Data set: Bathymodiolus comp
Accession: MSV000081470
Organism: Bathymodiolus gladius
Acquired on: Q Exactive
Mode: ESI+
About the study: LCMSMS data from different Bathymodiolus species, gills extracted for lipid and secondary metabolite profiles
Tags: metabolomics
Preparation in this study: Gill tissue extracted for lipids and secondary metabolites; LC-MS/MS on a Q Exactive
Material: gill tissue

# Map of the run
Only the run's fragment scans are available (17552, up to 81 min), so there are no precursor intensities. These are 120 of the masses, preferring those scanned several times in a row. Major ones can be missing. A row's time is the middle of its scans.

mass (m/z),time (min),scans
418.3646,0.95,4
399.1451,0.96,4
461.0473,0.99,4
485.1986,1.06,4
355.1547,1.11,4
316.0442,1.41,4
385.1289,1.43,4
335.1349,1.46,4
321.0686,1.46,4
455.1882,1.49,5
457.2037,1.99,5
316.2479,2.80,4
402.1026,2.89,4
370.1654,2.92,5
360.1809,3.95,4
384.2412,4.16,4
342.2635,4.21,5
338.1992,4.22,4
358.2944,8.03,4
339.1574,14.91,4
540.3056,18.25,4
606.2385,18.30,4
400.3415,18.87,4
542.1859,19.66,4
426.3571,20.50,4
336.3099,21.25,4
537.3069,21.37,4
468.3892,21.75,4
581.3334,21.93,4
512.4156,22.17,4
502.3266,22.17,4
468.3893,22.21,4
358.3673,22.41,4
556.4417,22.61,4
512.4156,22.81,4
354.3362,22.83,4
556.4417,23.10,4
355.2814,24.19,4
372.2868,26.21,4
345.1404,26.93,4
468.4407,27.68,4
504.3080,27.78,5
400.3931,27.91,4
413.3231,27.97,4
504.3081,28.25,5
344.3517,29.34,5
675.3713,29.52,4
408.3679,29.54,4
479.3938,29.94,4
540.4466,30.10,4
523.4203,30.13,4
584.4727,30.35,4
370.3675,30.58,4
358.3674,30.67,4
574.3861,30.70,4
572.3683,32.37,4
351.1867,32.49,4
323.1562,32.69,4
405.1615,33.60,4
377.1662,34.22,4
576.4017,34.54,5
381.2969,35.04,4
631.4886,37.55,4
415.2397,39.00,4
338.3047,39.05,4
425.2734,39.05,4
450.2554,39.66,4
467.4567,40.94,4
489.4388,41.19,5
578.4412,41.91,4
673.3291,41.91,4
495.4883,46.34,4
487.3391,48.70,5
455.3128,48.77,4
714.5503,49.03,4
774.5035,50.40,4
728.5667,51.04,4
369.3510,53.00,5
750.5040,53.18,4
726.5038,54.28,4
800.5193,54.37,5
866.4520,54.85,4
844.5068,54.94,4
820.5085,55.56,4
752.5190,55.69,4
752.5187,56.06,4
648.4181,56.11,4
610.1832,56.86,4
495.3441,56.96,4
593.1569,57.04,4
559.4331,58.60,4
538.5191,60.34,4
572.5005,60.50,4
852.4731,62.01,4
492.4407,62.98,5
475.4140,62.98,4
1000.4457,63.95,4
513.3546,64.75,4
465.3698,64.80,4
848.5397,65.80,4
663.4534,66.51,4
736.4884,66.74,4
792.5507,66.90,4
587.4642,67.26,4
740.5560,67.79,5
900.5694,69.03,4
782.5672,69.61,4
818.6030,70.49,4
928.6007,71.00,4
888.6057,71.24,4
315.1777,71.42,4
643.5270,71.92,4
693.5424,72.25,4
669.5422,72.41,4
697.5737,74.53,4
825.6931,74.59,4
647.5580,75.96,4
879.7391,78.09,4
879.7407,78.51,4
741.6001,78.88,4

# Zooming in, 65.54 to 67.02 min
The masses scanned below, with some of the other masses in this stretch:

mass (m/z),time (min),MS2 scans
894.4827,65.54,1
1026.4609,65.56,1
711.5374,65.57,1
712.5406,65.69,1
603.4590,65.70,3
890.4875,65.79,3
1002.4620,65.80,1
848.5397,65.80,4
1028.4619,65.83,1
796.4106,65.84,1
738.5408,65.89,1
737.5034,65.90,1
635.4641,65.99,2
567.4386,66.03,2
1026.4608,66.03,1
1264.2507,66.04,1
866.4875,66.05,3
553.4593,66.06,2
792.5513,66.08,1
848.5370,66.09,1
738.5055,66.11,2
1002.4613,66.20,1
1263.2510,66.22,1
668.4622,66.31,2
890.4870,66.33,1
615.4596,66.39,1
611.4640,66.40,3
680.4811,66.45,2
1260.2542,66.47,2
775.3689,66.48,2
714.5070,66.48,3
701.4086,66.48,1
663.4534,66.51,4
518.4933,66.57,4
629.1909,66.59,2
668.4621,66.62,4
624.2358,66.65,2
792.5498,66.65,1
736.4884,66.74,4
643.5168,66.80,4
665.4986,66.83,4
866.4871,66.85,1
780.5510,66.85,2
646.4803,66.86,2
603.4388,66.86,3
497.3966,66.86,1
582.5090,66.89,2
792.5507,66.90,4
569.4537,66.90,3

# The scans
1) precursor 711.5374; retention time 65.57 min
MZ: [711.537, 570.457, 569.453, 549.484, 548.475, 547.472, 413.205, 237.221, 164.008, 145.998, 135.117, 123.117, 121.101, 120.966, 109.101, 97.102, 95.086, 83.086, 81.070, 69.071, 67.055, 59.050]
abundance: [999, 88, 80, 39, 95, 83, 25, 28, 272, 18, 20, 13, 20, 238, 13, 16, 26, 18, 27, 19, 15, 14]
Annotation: Low-mass fragments fit 135.117 C10H15+, 121.101 C9H13+, 97.102 C7H13+, 95.086 C7H11+, 83.086 C6H11+, 81.070 C6H9+, 69.071 C5H9+, 67.055 C5H7+, 59.050 C3H7O+.

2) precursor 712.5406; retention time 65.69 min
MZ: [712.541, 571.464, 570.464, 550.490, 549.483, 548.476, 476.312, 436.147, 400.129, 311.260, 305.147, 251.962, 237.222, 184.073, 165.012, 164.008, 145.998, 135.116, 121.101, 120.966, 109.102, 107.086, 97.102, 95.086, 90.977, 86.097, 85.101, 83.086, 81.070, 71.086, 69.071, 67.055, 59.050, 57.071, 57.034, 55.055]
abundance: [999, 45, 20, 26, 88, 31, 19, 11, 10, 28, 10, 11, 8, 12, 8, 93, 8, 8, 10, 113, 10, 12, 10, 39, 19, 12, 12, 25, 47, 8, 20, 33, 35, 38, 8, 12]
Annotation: Precursor loses C6H10O5 to 550.490. Low-mass fragments fit 121.101 C9H13+, 109.102 C8H13+, 107.086 C8H11+, 97.102 C7H13+, 95.086 C7H11+, 86.097 C5H12N+, 85.101 C6H13+, 83.086 C6H11+, 81.070 C6H9+, 71.086 C5H11+, 69.071 C5H9+, 67.055 C5H7+.

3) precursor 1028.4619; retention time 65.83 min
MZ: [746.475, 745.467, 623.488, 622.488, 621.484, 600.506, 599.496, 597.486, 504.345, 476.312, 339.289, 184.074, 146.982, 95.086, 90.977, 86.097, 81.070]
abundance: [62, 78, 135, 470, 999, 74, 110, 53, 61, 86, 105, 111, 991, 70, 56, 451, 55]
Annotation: Low-mass fragments fit 95.086 C7H11+, 86.097 C5H12N+, 81.070 C6H9+.

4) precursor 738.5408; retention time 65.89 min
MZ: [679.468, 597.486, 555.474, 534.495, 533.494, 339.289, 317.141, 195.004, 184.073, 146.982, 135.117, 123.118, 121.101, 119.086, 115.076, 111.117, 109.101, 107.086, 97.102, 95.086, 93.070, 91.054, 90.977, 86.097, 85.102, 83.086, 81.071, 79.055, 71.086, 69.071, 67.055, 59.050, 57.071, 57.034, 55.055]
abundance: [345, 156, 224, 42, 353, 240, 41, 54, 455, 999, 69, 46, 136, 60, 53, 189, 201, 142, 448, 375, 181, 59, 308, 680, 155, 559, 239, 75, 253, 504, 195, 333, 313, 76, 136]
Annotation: Ion C40H78NNaO7P+, likely [M+Na]+ of C40H78NO7P; structure open.
Peak assignments:
55.055 C4H7+
57.034 C3H5O+
57.071 C4H9+
59.050 C3H7O+
67.055 C5H7+
69.071 C5H9+
71.086 C5H11+
79.055 C6H7+
81.071 C6H9+
83.086 C6H11+
85.102 C6H13+
86.097 C5H12N+
91.054 C7H7+
93.070 C7H9+
95.086 C7H11+
97.102 C7H13+
107.086 C8H11+
109.101 C8H13+
111.117 C8H15+
115.076 C6H11O2+
119.086 C9H11+
121.101 C9H13+
123.118 C9H15+
135.117 C10H15+
146.982 C2H5NaO4P+
195.004 C3H9NaO6P+
339.289 C19H40NaO3+
533.494 C35H65O3+
679.468 C37H69NaO7P+ (loss of C3H9N)

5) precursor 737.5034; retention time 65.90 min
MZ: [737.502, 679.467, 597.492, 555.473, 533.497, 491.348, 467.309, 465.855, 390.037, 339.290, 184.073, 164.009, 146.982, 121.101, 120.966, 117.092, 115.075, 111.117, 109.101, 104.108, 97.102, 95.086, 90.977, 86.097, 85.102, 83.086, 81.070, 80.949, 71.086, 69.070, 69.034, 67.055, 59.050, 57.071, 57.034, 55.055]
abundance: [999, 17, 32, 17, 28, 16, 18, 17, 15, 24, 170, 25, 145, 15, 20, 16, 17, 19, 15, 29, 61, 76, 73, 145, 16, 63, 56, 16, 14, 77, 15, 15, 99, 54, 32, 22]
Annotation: Low-mass fragments fit 121.101 C9H13+, 115.075 C6H11O2+, 111.117 C8H15+, 109.101 C8H13+, 104.108 C5H14NO+, 97.102 C7H13+, 95.086 C7H11+, 86.097 C5H12N+, 83.086 C6H11+, 81.070 C6H9+, 69.070 C5H9+, 69.034 C4H5O+, 67.055 C5H7+.

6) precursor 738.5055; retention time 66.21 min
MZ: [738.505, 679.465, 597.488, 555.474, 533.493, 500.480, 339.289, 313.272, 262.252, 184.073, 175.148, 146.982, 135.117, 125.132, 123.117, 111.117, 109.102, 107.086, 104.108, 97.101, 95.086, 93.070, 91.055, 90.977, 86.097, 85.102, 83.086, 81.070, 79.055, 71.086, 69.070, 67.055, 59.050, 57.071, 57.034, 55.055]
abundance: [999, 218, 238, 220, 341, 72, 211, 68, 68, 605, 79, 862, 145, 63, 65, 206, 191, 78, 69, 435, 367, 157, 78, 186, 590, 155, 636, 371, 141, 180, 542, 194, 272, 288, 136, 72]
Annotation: Composition C41H73NO8P+; not identified further.
Peak assignments:
55.055 C4H7+
57.034 C3H5O+
57.071 C4H9+
59.050 C3H7O+
67.055 C5H7+
69.070 C5H9+
71.086 C5H11+
79.055 C6H7+
81.070 C6H9+
83.086 C6H11+
85.102 C6H13+
86.097 C5H12N+
91.055 C7H7+
93.070 C7H9+
95.086 C7H11+
97.101 C7H13+
104.108 C5H14NO+
107.086 C8H11+
109.102 C8H13+
111.117 C8H15+
123.117 C9H15+
125.132 C9H17+
135.117 C10H15+
175.148 C13H19+
184.073 C5H15NO4P+
339.289 C21H39O3+
533.493 C35H65O3+
597.488 C39H65O4+ (loss of C2H8NO4P)
738.505 C41H73NO8P+ (precursor)

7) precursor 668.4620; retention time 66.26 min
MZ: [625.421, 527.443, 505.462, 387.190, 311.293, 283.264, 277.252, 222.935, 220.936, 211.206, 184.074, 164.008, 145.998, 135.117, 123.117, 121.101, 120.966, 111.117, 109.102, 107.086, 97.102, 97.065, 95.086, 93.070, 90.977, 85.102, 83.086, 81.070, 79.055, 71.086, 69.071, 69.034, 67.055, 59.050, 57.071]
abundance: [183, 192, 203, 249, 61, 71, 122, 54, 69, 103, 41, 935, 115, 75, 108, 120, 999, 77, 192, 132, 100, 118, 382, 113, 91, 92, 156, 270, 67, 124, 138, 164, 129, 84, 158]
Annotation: Composition C35H68NNaO7P+; not identified further.
Peak assignments:
57.071 C4H9+
59.050 C3H7O+
67.055 C5H7+
69.034 C4H5O+
69.071 C5H9+
71.086 C5H11+
79.055 C6H7+
81.070 C6H9+
83.086 C6H11+
85.102 C6H13+
93.070 C7H9+
95.086 C7H11+
97.065 C6H9O+
97.102 C7H13+
107.086 C8H11+
109.102 C8H13+
111.117 C8H15+
121.101 C9H13+
123.117 C9H15+
135.117 C10H15+
145.998 C2H6NNaO3P+
164.008 C2H8NNaO4P+
211.206 C14H27O+
283.264 C18H35O2+
625.421 C33H63NaO7P+ (loss of C2H5N)

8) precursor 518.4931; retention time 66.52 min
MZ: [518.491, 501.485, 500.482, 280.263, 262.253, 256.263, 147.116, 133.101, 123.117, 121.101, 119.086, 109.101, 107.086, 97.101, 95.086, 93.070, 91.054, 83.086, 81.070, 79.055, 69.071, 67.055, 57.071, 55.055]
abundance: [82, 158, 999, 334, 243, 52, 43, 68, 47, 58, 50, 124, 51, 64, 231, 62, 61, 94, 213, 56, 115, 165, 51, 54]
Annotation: Composition C34H64NO2+; not identified further.

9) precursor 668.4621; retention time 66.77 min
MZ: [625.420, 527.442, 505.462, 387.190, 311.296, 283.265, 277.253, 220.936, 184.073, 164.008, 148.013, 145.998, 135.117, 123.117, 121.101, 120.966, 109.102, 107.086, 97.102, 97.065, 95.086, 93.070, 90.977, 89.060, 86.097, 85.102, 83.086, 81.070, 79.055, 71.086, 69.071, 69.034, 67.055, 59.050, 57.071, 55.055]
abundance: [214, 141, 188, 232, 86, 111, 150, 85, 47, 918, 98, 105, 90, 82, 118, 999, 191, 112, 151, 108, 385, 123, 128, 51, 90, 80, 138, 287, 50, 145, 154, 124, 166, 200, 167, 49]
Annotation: Composition C35H68NNaO7P+; not identified further.
Peak assignments:
55.055 C4H7+
57.071 C4H9+
59.050 C3H7O+
67.055 C5H7+
69.034 C4H5O+
69.071 C5H9+
71.086 C5H11+
79.055 C6H7+
81.070 C6H9+
83.086 C6H11+
85.102 C6H13+
86.097 C5H12N+
93.070 C7H9+
95.086 C7H11+
97.065 C6H9O+
97.102 C7H13+
107.086 C8H11+
109.102 C8H13+
121.101 C9H13+
123.117 C9H15+
135.117 C10H15+
145.998 C2H6NNaO3P+
148.013 C2H8NNaO3P+
164.008 C2H8NNaO4P+
277.253 C19H33O+
283.265 C18H35O2+
311.296 C20H39O2+
387.190 C17H33NaO6P+
625.420 C33H63NaO7P+ (loss of C2H5N)

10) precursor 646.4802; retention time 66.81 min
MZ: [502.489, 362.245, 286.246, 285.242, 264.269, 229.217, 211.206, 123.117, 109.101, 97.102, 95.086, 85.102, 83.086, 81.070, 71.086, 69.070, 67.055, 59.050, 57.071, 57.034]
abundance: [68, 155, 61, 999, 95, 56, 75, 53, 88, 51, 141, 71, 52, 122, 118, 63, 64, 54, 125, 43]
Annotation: Tentative composition C35H69NO7P+.

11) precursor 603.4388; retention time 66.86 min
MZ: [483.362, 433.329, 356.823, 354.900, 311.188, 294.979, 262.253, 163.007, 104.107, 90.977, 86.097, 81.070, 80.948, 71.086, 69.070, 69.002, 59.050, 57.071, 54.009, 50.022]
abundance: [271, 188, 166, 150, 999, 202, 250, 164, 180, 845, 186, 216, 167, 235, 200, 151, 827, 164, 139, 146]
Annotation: Low-mass fragments fit 104.107 C5H14NO+, 86.097 C5H12N+, 81.070 C6H9+, 71.086 C5H11+, 69.070 C5H9+, 59.050 C3H7O+, 57.071 C4H9+.

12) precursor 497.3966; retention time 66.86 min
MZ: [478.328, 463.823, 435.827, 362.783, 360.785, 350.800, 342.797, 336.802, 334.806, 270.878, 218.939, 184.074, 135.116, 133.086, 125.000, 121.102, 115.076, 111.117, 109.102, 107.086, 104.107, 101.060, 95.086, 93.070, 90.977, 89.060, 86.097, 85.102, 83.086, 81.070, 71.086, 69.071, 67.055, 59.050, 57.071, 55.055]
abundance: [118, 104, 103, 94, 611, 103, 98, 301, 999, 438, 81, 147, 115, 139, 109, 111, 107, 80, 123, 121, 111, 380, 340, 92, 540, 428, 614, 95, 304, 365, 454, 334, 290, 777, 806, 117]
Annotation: Low-mass fragments fit 133.086 C6H13O3+, 121.102 C9H13+, 115.076 C6H11O2+, 111.117 C8H15+, 109.102 C8H13+, 107.086 C8H11+, 104.107 C5H14NO+, 101.060 C5H9O2+, 95.086 C7H11+, 93.070 C7H9+, 89.060 C4H9O2+, 86.097 C5H12N+, 85.102 C6H13+, 83.086 C6H11+, 81.070 C6H9+, 71.086 C5H11+, 69.071 C5H9+, 67.055 C5H7+, 55.055 C4H7+.

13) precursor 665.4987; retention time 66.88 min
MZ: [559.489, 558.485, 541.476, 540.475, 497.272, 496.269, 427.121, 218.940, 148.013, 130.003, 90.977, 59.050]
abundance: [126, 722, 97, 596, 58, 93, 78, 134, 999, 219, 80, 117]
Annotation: Ion C36H71N2NaO5P+, likely [M+Na]+ of C36H71N2O5P; structure open. Another ion of the same compound would help confirm this.
Peak assignments:
59.050 C3H7O+
148.013 C2H8NNaO3P+
540.475 C34H63NNaO2+ (loss of C2H8NO3P)

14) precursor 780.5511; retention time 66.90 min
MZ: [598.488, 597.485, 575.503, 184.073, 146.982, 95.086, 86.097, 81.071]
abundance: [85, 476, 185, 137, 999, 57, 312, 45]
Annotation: Ion C42H80NNaO8P+, likely [M+Na]+ of C42H80NO8P; structure open. Likely class: Glycerophospholipids.
Peak assignments:
81.071 C6H9+
86.097 C5H12N+
95.086 C7H11+
146.982 C2H5NaO4P+

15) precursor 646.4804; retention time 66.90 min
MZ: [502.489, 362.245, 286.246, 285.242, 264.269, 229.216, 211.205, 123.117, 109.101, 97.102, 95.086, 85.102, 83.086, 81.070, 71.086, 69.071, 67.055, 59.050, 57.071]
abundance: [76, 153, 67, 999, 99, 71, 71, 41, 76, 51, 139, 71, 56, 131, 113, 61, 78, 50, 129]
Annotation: Tentative composition C35H69NO7P+.

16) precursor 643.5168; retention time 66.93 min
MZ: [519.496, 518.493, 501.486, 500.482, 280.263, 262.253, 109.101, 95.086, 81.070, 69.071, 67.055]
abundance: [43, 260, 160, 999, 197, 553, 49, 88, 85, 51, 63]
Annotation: Tentatively CCCCCCCCCC=CCCC=CC(O)C(COP(=O)(O)CCN)NC(=O)CCCCCCCCCCCCCCC or a related isomer (C36H71N2O5P, [M+H]+). Likely class: Sphingolipids.
Possible structures for C36H71N2O5P [M+H]+ (probability):
CCCCCCCCCC=CCCC=CC(O)C(COP(=O)(O)CCN)NC(=O)CCCCCCCCCCCCCCC, p=0.28
not listed, p=0.72
Peak assignments:
67.055 C5H7+
69.071 C5H9+
81.070 C6H9+
95.086 C7H11+
109.101 C8H13+
500.482 C34H62NO+
518.493 C34H64NO2+ (loss of C2H8NO3P)

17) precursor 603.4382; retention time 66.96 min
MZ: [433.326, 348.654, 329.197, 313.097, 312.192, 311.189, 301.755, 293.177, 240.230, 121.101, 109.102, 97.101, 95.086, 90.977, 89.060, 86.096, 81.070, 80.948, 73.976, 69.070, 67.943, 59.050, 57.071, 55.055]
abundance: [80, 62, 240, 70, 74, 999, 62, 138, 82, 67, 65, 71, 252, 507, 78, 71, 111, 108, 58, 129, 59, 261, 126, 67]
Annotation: Composition C35H64KO5+; not identified further. Another ion of the same compound would help confirm this.

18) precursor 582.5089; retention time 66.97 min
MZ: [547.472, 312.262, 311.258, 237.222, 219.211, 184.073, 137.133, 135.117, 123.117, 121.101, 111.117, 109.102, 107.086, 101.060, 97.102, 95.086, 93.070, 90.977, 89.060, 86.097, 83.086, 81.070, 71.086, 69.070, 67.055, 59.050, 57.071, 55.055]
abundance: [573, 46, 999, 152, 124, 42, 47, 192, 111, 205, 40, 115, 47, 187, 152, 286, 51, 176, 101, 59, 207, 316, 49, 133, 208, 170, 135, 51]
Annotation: [M+NH4]+ of DG 16:1_16:1, C35H64O5 (rule-based lipid annotation).
Peak assignments:
55.055 C4H7+
57.071 C4H9+
59.050 C3H7O+
67.055 C5H7+
69.070 C5H9+
71.086 C5H11+
81.070 C6H9+
83.086 C6H11+
93.070 C7H9+
95.086 C7H11+
97.102 C7H13+
101.060 C5H9O2+
107.086 C8H11+
109.102 C8H13+
111.117 C8H15+
121.101 C9H13+
123.117 C9H15+
135.117 C10H15+
137.133 C10H17+
219.211 C16H27+
237.222 C16H29O+
311.258 C19H35O3+
547.472 C35H63O4+ (loss of H2O + NH3)

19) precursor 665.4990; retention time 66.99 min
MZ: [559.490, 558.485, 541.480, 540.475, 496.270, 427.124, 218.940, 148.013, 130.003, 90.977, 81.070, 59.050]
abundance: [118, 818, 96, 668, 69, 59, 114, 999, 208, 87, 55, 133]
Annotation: Ion C36H71N2NaO5P+, likely [M+Na]+ of C36H71N2O5P; structure open. Another ion of the same compound would help confirm this.
Peak assignments:
59.050 C3H7O+
81.070 C6H9+
148.013 C2H8NNaO3P+
540.475 C34H63NNaO2+ (loss of C2H8NO3P)

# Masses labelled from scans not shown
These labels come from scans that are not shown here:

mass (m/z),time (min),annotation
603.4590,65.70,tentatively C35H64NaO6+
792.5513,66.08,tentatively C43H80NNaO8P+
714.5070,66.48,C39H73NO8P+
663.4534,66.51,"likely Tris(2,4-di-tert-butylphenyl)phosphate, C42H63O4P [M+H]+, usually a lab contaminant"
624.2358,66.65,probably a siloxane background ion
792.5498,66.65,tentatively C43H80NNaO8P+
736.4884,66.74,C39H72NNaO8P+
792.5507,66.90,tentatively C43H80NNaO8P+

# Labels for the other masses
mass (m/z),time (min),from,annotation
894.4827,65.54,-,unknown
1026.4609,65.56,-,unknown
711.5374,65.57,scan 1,unknown
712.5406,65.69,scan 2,unknown
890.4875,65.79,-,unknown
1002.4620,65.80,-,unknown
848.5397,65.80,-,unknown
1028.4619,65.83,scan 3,unknown
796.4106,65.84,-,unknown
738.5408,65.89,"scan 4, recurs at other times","probably C40H78NO7P [M+Na]+ (perhaps background, or a peak's tail)"
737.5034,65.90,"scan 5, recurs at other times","unknown (perhaps background, or a peak's tail)"
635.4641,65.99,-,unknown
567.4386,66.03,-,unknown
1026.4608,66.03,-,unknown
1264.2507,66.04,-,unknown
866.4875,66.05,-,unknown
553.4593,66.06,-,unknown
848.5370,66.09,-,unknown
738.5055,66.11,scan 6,C41H73NO8P+
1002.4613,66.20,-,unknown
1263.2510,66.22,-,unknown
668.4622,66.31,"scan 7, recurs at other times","C35H68NNaO7P+ (perhaps background, or a peak's tail)"
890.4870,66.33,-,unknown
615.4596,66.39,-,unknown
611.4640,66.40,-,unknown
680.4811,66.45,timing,"probably [M+NH4]+ of the molecule that gives 663.4534 (likely Tris(2,4-di-tert-butylphenyl)phosphate), usually a lab contaminant"
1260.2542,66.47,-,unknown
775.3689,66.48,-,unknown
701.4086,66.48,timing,"probably [M+K]+ of the molecule that gives 663.4534 (likely Tris(2,4-di-tert-butylphenyl)phosphate), usually a lab contaminant"
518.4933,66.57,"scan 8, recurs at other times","probably C34H64NO2+ (perhaps background, or a peak's tail)"
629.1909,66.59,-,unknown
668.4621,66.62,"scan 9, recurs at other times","C35H68NNaO7P+ (perhaps background, or a peak's tail)"
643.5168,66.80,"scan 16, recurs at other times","tentatively CCCCCCCCCC=CCCC=CC(O)C(COP(=O)(O)CCN)NC(=O)CCCCCCCCCCCCCCC or an isomer, C36H71N2O5P [M+H]+ (perhaps background, or a peak's tail)"
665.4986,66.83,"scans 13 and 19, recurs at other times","probably C36H71N2O5P [M+Na]+ (perhaps background, or a peak's tail)"
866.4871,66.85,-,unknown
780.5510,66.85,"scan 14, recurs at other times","probably C42H80NO8P [M+Na]+ (perhaps background, or a peak's tail)"
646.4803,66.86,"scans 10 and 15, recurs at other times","tentatively C35H69NO7P+ (perhaps background, or a peak's tail)"
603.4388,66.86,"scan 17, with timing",probably [M+K]+ of the molecule that gives 582.5090 (DG 16:1_16:1)
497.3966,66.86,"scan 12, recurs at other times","unknown (perhaps background, or a peak's tail)"
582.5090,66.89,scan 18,"DG 16:1_16:1, C35H64O5 [M+NH4]+"
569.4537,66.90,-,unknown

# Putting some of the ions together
- At 66.51 min, 3 masses probably come from one molecule, likely Tris(2,4-di-tert-butylphenyl)phosphate (C42H63O4P), usually a lab contaminant: 663.4534 [M+H]+, 680.4811 [M+NH4]+ and 701.4086 [M+K]+.
- At 66.89 min, 2 masses probably come from one molecule, DG 16:1_16:1 (C35H64O5): 582.5090 [M+NH4]+ and 603.4388 [M+K]+.